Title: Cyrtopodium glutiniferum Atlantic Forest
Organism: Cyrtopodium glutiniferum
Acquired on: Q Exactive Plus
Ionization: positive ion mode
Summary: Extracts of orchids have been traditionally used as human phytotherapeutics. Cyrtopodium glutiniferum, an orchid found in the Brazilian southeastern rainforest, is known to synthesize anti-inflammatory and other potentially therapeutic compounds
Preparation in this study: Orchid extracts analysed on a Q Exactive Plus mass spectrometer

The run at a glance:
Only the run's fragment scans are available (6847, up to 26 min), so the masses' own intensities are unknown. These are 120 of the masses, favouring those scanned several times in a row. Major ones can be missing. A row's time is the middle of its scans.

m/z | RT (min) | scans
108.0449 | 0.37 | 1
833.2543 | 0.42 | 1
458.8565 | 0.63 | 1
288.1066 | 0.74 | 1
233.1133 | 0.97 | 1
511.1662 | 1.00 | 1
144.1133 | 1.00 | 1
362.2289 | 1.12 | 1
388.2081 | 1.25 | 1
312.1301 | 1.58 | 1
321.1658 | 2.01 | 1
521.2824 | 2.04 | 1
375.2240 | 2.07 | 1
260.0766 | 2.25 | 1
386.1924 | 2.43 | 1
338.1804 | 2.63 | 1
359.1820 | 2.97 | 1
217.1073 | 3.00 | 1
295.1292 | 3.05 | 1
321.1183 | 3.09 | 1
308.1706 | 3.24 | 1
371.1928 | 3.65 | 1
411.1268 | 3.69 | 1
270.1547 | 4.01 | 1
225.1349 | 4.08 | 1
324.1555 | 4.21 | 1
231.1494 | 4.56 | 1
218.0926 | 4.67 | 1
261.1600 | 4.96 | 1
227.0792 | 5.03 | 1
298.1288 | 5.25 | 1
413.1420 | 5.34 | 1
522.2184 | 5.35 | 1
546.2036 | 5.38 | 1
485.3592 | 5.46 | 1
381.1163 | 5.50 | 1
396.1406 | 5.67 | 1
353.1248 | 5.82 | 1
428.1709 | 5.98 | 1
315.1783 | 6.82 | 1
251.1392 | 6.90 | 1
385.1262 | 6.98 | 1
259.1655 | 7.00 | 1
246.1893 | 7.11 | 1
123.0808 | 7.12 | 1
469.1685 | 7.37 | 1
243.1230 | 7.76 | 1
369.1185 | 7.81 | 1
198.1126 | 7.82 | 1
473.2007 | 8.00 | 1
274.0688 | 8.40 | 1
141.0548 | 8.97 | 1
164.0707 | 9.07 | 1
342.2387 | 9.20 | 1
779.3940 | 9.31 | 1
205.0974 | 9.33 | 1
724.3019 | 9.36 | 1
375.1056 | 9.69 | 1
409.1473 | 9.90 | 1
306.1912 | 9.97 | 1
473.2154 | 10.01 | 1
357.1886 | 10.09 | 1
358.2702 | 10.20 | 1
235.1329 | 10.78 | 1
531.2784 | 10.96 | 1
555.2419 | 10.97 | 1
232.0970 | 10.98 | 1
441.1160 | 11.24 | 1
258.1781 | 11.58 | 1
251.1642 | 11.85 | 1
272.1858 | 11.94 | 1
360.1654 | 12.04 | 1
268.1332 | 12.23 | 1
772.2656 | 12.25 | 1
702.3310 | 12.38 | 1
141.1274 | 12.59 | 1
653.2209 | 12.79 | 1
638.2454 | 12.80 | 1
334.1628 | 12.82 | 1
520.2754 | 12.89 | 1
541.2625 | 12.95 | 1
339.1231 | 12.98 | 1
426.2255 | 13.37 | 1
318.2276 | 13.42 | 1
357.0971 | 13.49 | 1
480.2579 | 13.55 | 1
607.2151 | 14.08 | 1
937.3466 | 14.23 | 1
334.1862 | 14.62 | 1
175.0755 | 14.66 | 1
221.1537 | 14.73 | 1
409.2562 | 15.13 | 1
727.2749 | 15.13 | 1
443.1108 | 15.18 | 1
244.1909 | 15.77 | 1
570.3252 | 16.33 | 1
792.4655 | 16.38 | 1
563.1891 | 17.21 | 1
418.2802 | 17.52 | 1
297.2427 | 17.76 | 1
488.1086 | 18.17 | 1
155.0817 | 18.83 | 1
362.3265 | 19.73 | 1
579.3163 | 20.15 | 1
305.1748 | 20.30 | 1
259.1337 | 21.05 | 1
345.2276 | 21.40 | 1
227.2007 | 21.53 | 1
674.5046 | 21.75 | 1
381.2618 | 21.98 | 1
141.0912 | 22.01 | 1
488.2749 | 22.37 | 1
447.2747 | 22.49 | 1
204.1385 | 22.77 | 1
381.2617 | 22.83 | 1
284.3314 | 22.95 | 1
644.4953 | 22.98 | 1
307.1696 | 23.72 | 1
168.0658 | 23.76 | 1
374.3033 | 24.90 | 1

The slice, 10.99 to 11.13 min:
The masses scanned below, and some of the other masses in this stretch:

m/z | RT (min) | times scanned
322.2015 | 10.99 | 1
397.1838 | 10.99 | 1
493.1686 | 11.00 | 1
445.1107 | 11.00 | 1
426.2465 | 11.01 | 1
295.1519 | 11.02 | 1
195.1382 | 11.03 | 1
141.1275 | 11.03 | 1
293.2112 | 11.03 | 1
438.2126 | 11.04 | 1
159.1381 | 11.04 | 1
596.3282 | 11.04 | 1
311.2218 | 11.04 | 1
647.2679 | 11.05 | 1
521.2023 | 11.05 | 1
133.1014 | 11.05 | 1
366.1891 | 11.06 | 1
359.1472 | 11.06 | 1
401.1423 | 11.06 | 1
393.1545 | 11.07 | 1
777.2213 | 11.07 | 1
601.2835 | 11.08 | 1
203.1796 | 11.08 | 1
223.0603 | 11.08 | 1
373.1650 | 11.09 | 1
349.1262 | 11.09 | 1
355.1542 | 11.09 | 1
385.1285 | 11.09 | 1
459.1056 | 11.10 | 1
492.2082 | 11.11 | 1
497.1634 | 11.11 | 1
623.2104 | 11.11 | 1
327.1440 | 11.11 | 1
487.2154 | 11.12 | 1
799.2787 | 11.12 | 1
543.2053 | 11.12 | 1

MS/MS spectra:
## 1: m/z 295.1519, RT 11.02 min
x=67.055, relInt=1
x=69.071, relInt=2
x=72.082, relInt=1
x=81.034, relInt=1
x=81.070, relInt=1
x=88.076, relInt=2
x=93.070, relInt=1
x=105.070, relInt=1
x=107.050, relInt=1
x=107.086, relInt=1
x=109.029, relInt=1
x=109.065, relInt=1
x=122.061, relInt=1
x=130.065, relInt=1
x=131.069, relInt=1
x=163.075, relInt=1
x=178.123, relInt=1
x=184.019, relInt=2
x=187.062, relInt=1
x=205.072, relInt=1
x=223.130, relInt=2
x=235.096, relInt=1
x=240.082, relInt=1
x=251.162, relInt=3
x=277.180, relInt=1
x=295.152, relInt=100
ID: The ion is C14H24NaO5+. This ion alone may not settle the call.

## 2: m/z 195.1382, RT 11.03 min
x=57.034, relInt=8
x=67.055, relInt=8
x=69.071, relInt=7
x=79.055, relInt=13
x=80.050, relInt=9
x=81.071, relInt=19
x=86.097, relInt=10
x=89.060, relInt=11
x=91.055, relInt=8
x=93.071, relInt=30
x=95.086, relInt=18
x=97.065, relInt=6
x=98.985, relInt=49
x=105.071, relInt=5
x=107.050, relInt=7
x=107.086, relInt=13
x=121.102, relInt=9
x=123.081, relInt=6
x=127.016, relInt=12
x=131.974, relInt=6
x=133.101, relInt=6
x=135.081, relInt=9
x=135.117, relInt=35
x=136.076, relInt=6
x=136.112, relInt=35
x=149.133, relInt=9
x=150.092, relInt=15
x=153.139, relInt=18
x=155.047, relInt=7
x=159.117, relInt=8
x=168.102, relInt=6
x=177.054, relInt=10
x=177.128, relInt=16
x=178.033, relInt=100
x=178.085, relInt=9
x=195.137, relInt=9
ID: The ion is C12H19O2+. Some main peaks are unassigned, so the spectrum may be mixed.

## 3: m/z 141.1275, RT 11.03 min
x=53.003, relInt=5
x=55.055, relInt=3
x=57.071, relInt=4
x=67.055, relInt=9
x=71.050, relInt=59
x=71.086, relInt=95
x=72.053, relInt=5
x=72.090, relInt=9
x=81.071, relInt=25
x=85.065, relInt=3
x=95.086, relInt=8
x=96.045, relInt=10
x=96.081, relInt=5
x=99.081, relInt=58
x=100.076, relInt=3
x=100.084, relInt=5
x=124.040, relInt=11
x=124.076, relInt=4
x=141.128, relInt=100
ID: C9H17O+; most likely C9H16O as [M+H]+. No structure assigned. Confidence 0.73.
Chance of each structure for C9H16O [M+H]+: 1-Nonen-4-one, C=CCC(=O)CCCCC (12%); not listed (88%)
Fragment ions: 57.071 = C4H9+ (C5H8O lost); 67.055 = C5H7+ (C4H10O lost); 71.050 = C4H7O+ (C5H10 lost); 71.086 = C5H11+ (C4H6O lost); 81.071 = C6H9+ (C3H8O lost); 95.086 = C7H11+ (C2H6O lost); 99.081 = C6H11O+ (C3H6 lost); 141.128 = C9H17O+ precursor

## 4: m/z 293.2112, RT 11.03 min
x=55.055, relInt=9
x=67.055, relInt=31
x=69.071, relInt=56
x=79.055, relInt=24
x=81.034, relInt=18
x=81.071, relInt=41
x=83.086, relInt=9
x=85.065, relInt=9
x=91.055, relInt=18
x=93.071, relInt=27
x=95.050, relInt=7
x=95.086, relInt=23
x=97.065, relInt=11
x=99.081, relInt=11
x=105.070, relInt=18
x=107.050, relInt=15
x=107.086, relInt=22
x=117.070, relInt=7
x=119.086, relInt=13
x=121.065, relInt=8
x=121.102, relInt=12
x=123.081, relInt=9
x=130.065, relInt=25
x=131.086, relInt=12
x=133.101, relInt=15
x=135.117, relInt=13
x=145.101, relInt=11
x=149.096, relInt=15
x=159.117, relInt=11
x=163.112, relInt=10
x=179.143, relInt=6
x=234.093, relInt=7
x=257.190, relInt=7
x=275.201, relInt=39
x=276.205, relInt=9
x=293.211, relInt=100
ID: C18H29O3+; most likely C18H28O3 as [M+H]+. No structure assigned. Confidence 0.79. Class: Fatty Acyls.
Fragment ions: 55.055 = C4H7+; 67.055 = C5H7+; 69.071 = C5H9+; 79.055 = C6H7+; 81.034 = C5H5O+; 81.071 = C6H9+; 83.086 = C6H11+; 85.065 = C5H9O+; 91.055 = C7H7+; 93.071 = C7H9+; 95.050 = C6H7O+; 95.086 = C7H11+; 97.065 = C6H9O+; 99.081 = C6H11O+; 105.070 = C8H9+; 107.050 = C7H7O+; 107.086 = C8H11+; 117.070 = C9H9+; 119.086 = C9H11+; 121.065 = C8H9O+; 121.102 = C9H13+; 123.081 = C8H11O+; 131.086 = C10H11+; 133.101 = C10H13+; 135.117 = C10H15+; 145.101 = C11H13+; 149.096 = C10H13O+; 159.117 = C12H15+; 163.112 = C11H15O+; 179.143 = C12H19O+; 275.201 = C18H27O2+ (H2O lost); 293.211 = C18H29O3+ precursor

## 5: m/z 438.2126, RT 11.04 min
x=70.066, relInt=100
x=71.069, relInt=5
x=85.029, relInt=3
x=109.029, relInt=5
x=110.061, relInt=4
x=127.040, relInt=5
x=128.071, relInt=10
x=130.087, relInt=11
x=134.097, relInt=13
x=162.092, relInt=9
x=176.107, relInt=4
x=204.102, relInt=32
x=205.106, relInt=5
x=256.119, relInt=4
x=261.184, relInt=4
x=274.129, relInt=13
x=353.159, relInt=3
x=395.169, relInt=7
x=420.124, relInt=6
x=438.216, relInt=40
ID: Low-mass fragments fit 162.092 C10H12NO+, 134.097 C9H12N+, 130.087 C6H12NO2+, 128.071 C6H10NO2+. No formula scored well. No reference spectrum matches.

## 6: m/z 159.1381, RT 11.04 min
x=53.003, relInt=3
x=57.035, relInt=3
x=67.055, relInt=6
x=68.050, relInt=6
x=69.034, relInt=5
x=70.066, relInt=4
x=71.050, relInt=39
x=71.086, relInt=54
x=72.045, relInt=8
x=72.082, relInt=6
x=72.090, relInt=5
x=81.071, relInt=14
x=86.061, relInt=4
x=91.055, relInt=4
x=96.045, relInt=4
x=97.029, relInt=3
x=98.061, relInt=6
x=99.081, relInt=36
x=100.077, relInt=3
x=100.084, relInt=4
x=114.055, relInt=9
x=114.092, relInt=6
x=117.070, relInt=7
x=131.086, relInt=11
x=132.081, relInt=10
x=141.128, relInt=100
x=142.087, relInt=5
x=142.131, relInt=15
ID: C9H19O2+; most likely C9H18O2 as [M+H]+. No structure assigned. Confidence 0.98.
Chance of each structure for C9H18O2 [M+H]+: 1-hydroxynonan-4-one, CCCCCC(=O)CCCO (19%); not listed (81%)
Fragment ions: 67.055 = C5H7+; 69.034 = C4H5O+; 71.050 = C4H7O+ (C5H12O lost); 71.086 = C5H11+ (C4H8O2 lost); 81.071 = C6H9+; 99.081 = C6H11O+ (C3H8O lost); 141.128 = C9H17O+ (H2O lost)

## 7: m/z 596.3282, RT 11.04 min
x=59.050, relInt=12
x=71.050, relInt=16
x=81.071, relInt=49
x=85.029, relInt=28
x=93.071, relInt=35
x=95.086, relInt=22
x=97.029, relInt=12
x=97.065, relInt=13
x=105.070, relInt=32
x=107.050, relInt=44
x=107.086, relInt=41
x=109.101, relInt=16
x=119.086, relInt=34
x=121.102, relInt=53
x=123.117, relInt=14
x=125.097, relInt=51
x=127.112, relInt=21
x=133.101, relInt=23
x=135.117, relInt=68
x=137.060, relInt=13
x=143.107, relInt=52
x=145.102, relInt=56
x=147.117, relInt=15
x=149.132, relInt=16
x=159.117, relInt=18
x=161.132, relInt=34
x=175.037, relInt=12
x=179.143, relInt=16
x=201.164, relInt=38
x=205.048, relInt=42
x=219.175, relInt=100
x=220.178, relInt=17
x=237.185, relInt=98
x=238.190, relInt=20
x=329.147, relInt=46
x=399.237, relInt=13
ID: C27H50NO13+; most likely C27H46O13 as [M+NH4]+. No structure assigned. Confidence 0.99.
Fragment ions: 59.050 = C3H7O+; 71.050 = C4H7O+; 81.071 = C6H9+; 85.029 = C4H5O2+; 93.071 = C7H9+; 95.086 = C7H11+; 97.029 = C5H5O2+; 97.065 = C6H9O+; 105.070 = C8H9+; 107.050 = C7H7O+; 107.086 = C8H11+; 109.101 = C8H13+; 119.086 = C9H11+; 121.102 = C9H13+; 123.117 = C9H15+; 125.097 = C8H13O+; 127.112 = C8H15O+; 133.101 = C10H13+; 135.117 = C10H15+; 137.060 = C8H9O2+; 143.107 = C8H15O2+; 145.102 = C11H13+; 147.117 = C11H15+; 149.132 = C11H17+; 159.117 = C12H15+; 161.132 = C12H17+; 179.143 = C12H19O+; 201.164 = C15H21+; 219.175 = C15H23O+; 237.185 = C15H25O2+

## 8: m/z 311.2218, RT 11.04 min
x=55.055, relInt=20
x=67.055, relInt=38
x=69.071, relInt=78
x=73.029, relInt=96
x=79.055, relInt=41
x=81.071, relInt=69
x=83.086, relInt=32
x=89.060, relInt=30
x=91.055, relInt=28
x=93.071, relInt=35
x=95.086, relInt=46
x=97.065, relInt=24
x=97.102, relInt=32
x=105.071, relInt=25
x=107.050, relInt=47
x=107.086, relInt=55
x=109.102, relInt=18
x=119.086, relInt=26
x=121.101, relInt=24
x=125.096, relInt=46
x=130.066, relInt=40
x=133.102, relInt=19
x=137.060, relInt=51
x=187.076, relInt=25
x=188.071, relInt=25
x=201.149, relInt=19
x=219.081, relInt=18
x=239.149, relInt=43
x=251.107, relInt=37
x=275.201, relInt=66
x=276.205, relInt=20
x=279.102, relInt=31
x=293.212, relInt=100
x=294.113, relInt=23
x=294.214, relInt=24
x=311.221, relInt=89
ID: Precursor loses H2O to 293.212, 2 H2O to 275.201. Low-mass fragments fit 133.102 C10H13+, 130.066 C9H8N+, 125.096 C8H13O+, 121.101 C9H13+, 119.086 C9H11+, 109.102 C8H13+, 107.086 C8H11+, 107.050 C7H7O+, 105.071 C8H9+, 97.102 C7H13+, 97.065 C6H9O+, 95.086 C7H11+, 93.071 C7H9+, 91.055 C7H7+, 89.060 C4H9O2+, 83.086 C6H11+, 81.071 C6H9+, 79.055 C6H7+, 73.029 C3H5O2+. No formula scored well. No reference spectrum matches.

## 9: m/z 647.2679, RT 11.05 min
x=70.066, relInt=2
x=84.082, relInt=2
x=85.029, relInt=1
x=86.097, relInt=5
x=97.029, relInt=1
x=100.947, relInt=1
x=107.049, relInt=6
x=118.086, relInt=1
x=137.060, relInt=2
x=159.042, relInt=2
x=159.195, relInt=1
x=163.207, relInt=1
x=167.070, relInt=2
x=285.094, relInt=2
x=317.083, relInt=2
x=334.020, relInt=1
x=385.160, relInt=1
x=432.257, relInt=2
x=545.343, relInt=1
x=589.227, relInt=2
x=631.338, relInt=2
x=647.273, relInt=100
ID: Low-mass fragments fit 137.060 C8H9O2+, 107.049 C7H7O+, 97.029 C5H5O2+, 86.097 C5H12N+, 85.029 C4H5O2+, 84.082 C5H10N+, 70.066 C4H8N+. No formula scored well. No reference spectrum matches.

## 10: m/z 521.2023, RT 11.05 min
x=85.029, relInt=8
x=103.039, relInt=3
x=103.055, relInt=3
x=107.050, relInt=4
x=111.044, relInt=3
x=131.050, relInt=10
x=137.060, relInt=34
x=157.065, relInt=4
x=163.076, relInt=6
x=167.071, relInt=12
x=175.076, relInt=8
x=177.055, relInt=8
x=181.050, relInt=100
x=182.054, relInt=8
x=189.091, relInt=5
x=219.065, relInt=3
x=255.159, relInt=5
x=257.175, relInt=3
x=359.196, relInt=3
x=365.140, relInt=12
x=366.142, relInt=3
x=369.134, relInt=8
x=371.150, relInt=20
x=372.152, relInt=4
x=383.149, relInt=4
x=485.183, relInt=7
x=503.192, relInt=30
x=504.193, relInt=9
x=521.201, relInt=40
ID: C26H33O11+; most likely C26H32O11 as [M+H]+. No structure assigned. Confidence 0.97.
Fragment ions: 85.029 = C4H5O2+; 131.050 = C9H7O+; 137.060 = C8H9O2+; 157.065 = C11H9O+; 163.076 = C10H11O2+; 167.071 = C9H11O3+; 175.076 = C11H11O2+; 177.055 = C10H9O3+; 181.050 = C9H9O4+; 189.091 = C12H13O2+; 255.159 = C14H23O4+; 369.134 = C21H21O6+; 371.150 = C21H23O6+; 485.183 = C26H29O9+ (2 H2O lost); 503.192 = C26H31O10+ (H2O lost); 521.201 = C26H33O11+ precursor

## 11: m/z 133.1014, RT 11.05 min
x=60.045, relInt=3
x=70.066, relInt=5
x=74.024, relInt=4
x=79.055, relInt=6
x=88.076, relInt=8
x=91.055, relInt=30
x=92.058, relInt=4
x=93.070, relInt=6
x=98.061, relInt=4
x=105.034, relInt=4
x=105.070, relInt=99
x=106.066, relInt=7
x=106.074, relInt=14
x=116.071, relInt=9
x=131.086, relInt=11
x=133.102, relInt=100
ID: The ion is C10H13+. This scan alone may not settle the call. Confidence 0.98.
Fragment ions: 79.055 = C6H7+ (C4H6 lost); 91.055 = C7H7+ (C3H6 lost); 93.070 = C7H9+ (C3H4 lost); 105.070 = C8H9+ (C2H4 lost); 133.102 = C10H13+ precursor

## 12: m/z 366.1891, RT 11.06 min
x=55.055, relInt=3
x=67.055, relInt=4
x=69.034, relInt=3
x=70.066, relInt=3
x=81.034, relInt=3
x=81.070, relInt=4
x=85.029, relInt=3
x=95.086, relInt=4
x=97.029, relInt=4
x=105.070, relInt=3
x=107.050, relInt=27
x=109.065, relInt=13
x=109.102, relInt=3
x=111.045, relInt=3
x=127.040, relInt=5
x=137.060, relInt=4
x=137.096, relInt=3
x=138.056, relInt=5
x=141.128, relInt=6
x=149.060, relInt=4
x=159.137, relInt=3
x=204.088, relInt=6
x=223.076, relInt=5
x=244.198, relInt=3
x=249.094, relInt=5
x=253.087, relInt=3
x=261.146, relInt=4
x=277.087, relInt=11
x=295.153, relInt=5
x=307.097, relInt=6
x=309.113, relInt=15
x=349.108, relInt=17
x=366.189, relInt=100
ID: C17H29NNaO6+; most likely C17H29NO6 as [M+Na]+. No structure assigned. This scan alone may not settle the call. Confidence 0.92.
Fragment ions: 55.055 = C4H7+; 67.055 = C5H7+; 69.034 = C4H5O+; 70.066 = C4H8N+; 81.034 = C5H5O+; 81.070 = C6H9+; 85.029 = C4H5O2+; 95.086 = C7H11+; 97.029 = C5H5O2+; 105.070 = C8H9+; 107.050 = C7H7O+; 109.065 = C7H9O+; 109.102 = C8H13+; 111.045 = C6H7O2+; 127.040 = C6H7O3+; 137.060 = C8H9O2+; 137.096 = C9H13O+; 138.056 = C7H8NO2+; 141.128 = C9H17O+; 149.060 = C9H9O2+; 204.088 = C8H14NO5+; 295.153 = C14H24NaO5+ (C3H5NO lost); 366.189 = C17H29NNaO6+ precursor

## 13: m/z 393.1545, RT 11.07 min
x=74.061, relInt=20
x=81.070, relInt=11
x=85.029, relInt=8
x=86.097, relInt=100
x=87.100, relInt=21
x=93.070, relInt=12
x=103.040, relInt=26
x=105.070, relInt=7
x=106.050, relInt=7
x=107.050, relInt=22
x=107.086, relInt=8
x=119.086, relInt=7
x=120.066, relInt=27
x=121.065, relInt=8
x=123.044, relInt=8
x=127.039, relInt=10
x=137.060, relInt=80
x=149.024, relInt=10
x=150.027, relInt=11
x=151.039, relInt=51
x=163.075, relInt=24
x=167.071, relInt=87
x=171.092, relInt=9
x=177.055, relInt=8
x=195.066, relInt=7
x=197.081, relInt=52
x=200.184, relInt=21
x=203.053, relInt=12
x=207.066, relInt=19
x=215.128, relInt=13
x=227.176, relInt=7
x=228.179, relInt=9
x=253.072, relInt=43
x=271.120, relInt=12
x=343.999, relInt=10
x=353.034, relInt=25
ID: The ion at 197.081 would be the monomer if this is a proton-bound dimer. Low-mass fragments fit 171.092 C11H11N2+, 149.024 C8H5O3+, 127.039 C6H7O3+, 123.044 C7H7O2+, 121.065 C8H9O+, 120.066 C4H10NO3+, 119.086 C9H11+, 107.086 C8H11+, 107.050 C7H7O+, 106.050 C3H8NO3+, 105.070 C8H9+, 103.040 C4H7O3+, 93.070 C7H9+, 86.097 C5H12N+, 85.029 C4H5O2+, 81.070 C6H9+, 74.061 C3H8NO+. No formula scored well. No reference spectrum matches.

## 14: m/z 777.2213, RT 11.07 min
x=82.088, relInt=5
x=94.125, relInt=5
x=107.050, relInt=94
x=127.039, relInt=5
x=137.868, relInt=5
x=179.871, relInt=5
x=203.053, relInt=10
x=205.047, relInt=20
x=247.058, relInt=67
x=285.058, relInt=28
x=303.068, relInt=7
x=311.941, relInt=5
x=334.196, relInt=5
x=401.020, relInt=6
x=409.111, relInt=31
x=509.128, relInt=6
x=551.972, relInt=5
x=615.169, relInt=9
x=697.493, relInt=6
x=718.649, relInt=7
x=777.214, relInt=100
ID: Low-mass fragments fit 127.039 C6H7O3+, 107.050 C7H7O+. No formula scored well. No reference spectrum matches.

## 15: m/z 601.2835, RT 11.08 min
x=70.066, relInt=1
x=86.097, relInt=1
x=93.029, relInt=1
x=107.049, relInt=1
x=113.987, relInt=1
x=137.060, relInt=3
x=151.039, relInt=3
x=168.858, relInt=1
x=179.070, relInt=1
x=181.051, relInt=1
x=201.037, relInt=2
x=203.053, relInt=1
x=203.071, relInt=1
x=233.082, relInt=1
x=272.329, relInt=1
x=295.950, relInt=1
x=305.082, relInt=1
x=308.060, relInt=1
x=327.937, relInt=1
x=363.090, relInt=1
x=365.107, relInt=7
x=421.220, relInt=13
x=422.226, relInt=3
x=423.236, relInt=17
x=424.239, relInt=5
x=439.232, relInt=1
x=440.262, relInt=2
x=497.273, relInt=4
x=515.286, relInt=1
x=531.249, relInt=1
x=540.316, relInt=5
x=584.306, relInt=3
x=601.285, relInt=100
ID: Elutes with scan 7, and together they fit one molecule, C27H46O13, as [M+NH4]+ there and [M+Na]+ here. The ion is then C27H46NaO13+.

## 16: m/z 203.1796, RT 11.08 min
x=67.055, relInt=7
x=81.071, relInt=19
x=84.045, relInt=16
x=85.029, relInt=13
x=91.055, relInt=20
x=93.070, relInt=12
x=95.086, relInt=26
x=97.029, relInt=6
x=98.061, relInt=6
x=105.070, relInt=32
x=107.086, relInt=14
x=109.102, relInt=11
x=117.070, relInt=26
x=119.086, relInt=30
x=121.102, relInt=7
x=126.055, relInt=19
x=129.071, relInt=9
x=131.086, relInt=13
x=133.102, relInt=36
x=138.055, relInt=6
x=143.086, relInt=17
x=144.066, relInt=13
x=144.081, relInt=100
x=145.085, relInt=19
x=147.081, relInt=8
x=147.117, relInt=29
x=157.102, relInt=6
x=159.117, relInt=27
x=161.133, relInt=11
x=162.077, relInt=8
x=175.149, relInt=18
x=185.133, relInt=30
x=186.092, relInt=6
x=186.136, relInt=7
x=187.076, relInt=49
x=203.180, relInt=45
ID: The ion is C15H23+. Confidence 1.00.
Fragment ions: 67.055 = C5H7+; 81.071 = C6H9+; 91.055 = C7H7+; 93.070 = C7H9+; 95.086 = C7H11+; 105.070 = C8H9+ (C7H14 lost); 107.086 = C8H11+ (C7H12 lost); 109.102 = C8H13+ (C7H10 lost); 117.070 = C9H9+ (C6H14 lost); 119.086 = C9H11+ (C6H12 lost); 121.102 = C9H13+ (C6H10 lost); 131.086 = C10H11+ (C5H12 lost); 133.102 = C10H13+ (C5H10 lost); 147.117 = C11H15+ (C4H8 lost); 159.117 = C12H15+ (C3H8 lost); 161.133 = C12H17+ (C3H6 lost); 175.149 = C13H19+ (C2H4 lost); 203.180 = C15H23+ precursor

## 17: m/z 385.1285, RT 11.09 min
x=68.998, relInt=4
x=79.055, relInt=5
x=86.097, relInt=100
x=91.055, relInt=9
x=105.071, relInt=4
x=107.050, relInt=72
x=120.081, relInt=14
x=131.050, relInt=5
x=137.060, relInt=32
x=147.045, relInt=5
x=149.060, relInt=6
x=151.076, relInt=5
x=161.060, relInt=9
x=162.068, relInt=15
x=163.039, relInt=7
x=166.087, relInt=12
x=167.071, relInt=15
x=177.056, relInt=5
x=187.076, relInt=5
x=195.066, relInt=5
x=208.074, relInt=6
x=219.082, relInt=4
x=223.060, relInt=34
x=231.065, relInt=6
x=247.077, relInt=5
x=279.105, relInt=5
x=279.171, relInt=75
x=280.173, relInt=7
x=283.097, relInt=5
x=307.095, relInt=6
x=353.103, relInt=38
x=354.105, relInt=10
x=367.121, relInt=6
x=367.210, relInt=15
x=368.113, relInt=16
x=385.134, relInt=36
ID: Precursor loses CH4O to 353.103. Low-mass fragments fit 120.081 C8H10N+, 107.050 C7H7O+, 91.055 C7H7+, 86.097 C5H12N+. No formula scored well. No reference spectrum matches.

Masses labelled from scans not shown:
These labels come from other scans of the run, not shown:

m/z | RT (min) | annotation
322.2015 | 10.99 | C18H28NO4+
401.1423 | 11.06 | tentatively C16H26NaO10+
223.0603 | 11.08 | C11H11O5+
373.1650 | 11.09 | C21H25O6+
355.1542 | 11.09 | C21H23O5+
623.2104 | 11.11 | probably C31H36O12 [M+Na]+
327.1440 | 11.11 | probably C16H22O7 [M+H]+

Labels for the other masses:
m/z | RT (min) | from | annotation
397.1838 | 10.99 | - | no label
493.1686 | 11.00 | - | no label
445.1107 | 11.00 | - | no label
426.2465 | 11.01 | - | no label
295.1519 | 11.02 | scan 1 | probably C14H24NaO5+
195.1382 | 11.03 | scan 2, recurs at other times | probably C12H19O2+ (the spectrum may be mixed) (perhaps background, or a peak's tail)
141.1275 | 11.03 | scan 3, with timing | probably [M+H-H2O]+ of the molecule that gives 159.1381 (C9H18O2)
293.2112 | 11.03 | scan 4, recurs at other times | probably C18H28O3 [M+H]+ (perhaps background, or a peak's tail)
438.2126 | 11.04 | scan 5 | no label
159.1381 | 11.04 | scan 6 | probably C9H18O2 [M+H]+
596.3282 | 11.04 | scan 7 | probably C27H46O13 [M+NH4]+
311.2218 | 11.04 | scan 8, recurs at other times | no label (perhaps background, or a peak's tail)
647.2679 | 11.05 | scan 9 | no label
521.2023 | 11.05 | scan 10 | probably C26H32O11 [M+H]+
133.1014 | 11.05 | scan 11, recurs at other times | probably C10H13+ (perhaps background, or a peak's tail)
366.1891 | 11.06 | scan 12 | probably C17H29NO6 [M+Na]+
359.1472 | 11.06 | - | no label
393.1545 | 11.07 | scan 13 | no label
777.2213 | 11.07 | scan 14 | no label
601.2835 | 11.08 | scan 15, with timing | probably [M+Na]+ of the molecule that gives 596.3282 (C27H46O13)
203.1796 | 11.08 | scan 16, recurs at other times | C15H23+ (perhaps background, or a peak's tail)
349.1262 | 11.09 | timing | probably [M+Na]+ of the molecule that gives 327.1440 (C16H22O7)
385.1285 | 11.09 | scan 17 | no label
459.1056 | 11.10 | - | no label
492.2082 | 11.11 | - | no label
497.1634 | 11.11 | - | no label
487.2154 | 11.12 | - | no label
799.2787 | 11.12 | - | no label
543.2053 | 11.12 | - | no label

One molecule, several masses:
- At 11.04 min, 2 masses probably come from one molecule, C9H18O2: 159.1381 [M+H]+ and 141.1275 [M+H-H2O]+.
- At 11.04 min, 2 masses probably come from one molecule, C27H46O13: 596.3282 [M+NH4]+ and 601.2835 [M+Na]+.
- At 11.11 min, 2 masses probably come from one molecule, C16H22O7: 327.1440 [M+H]+ and 349.1262 [M+Na]+.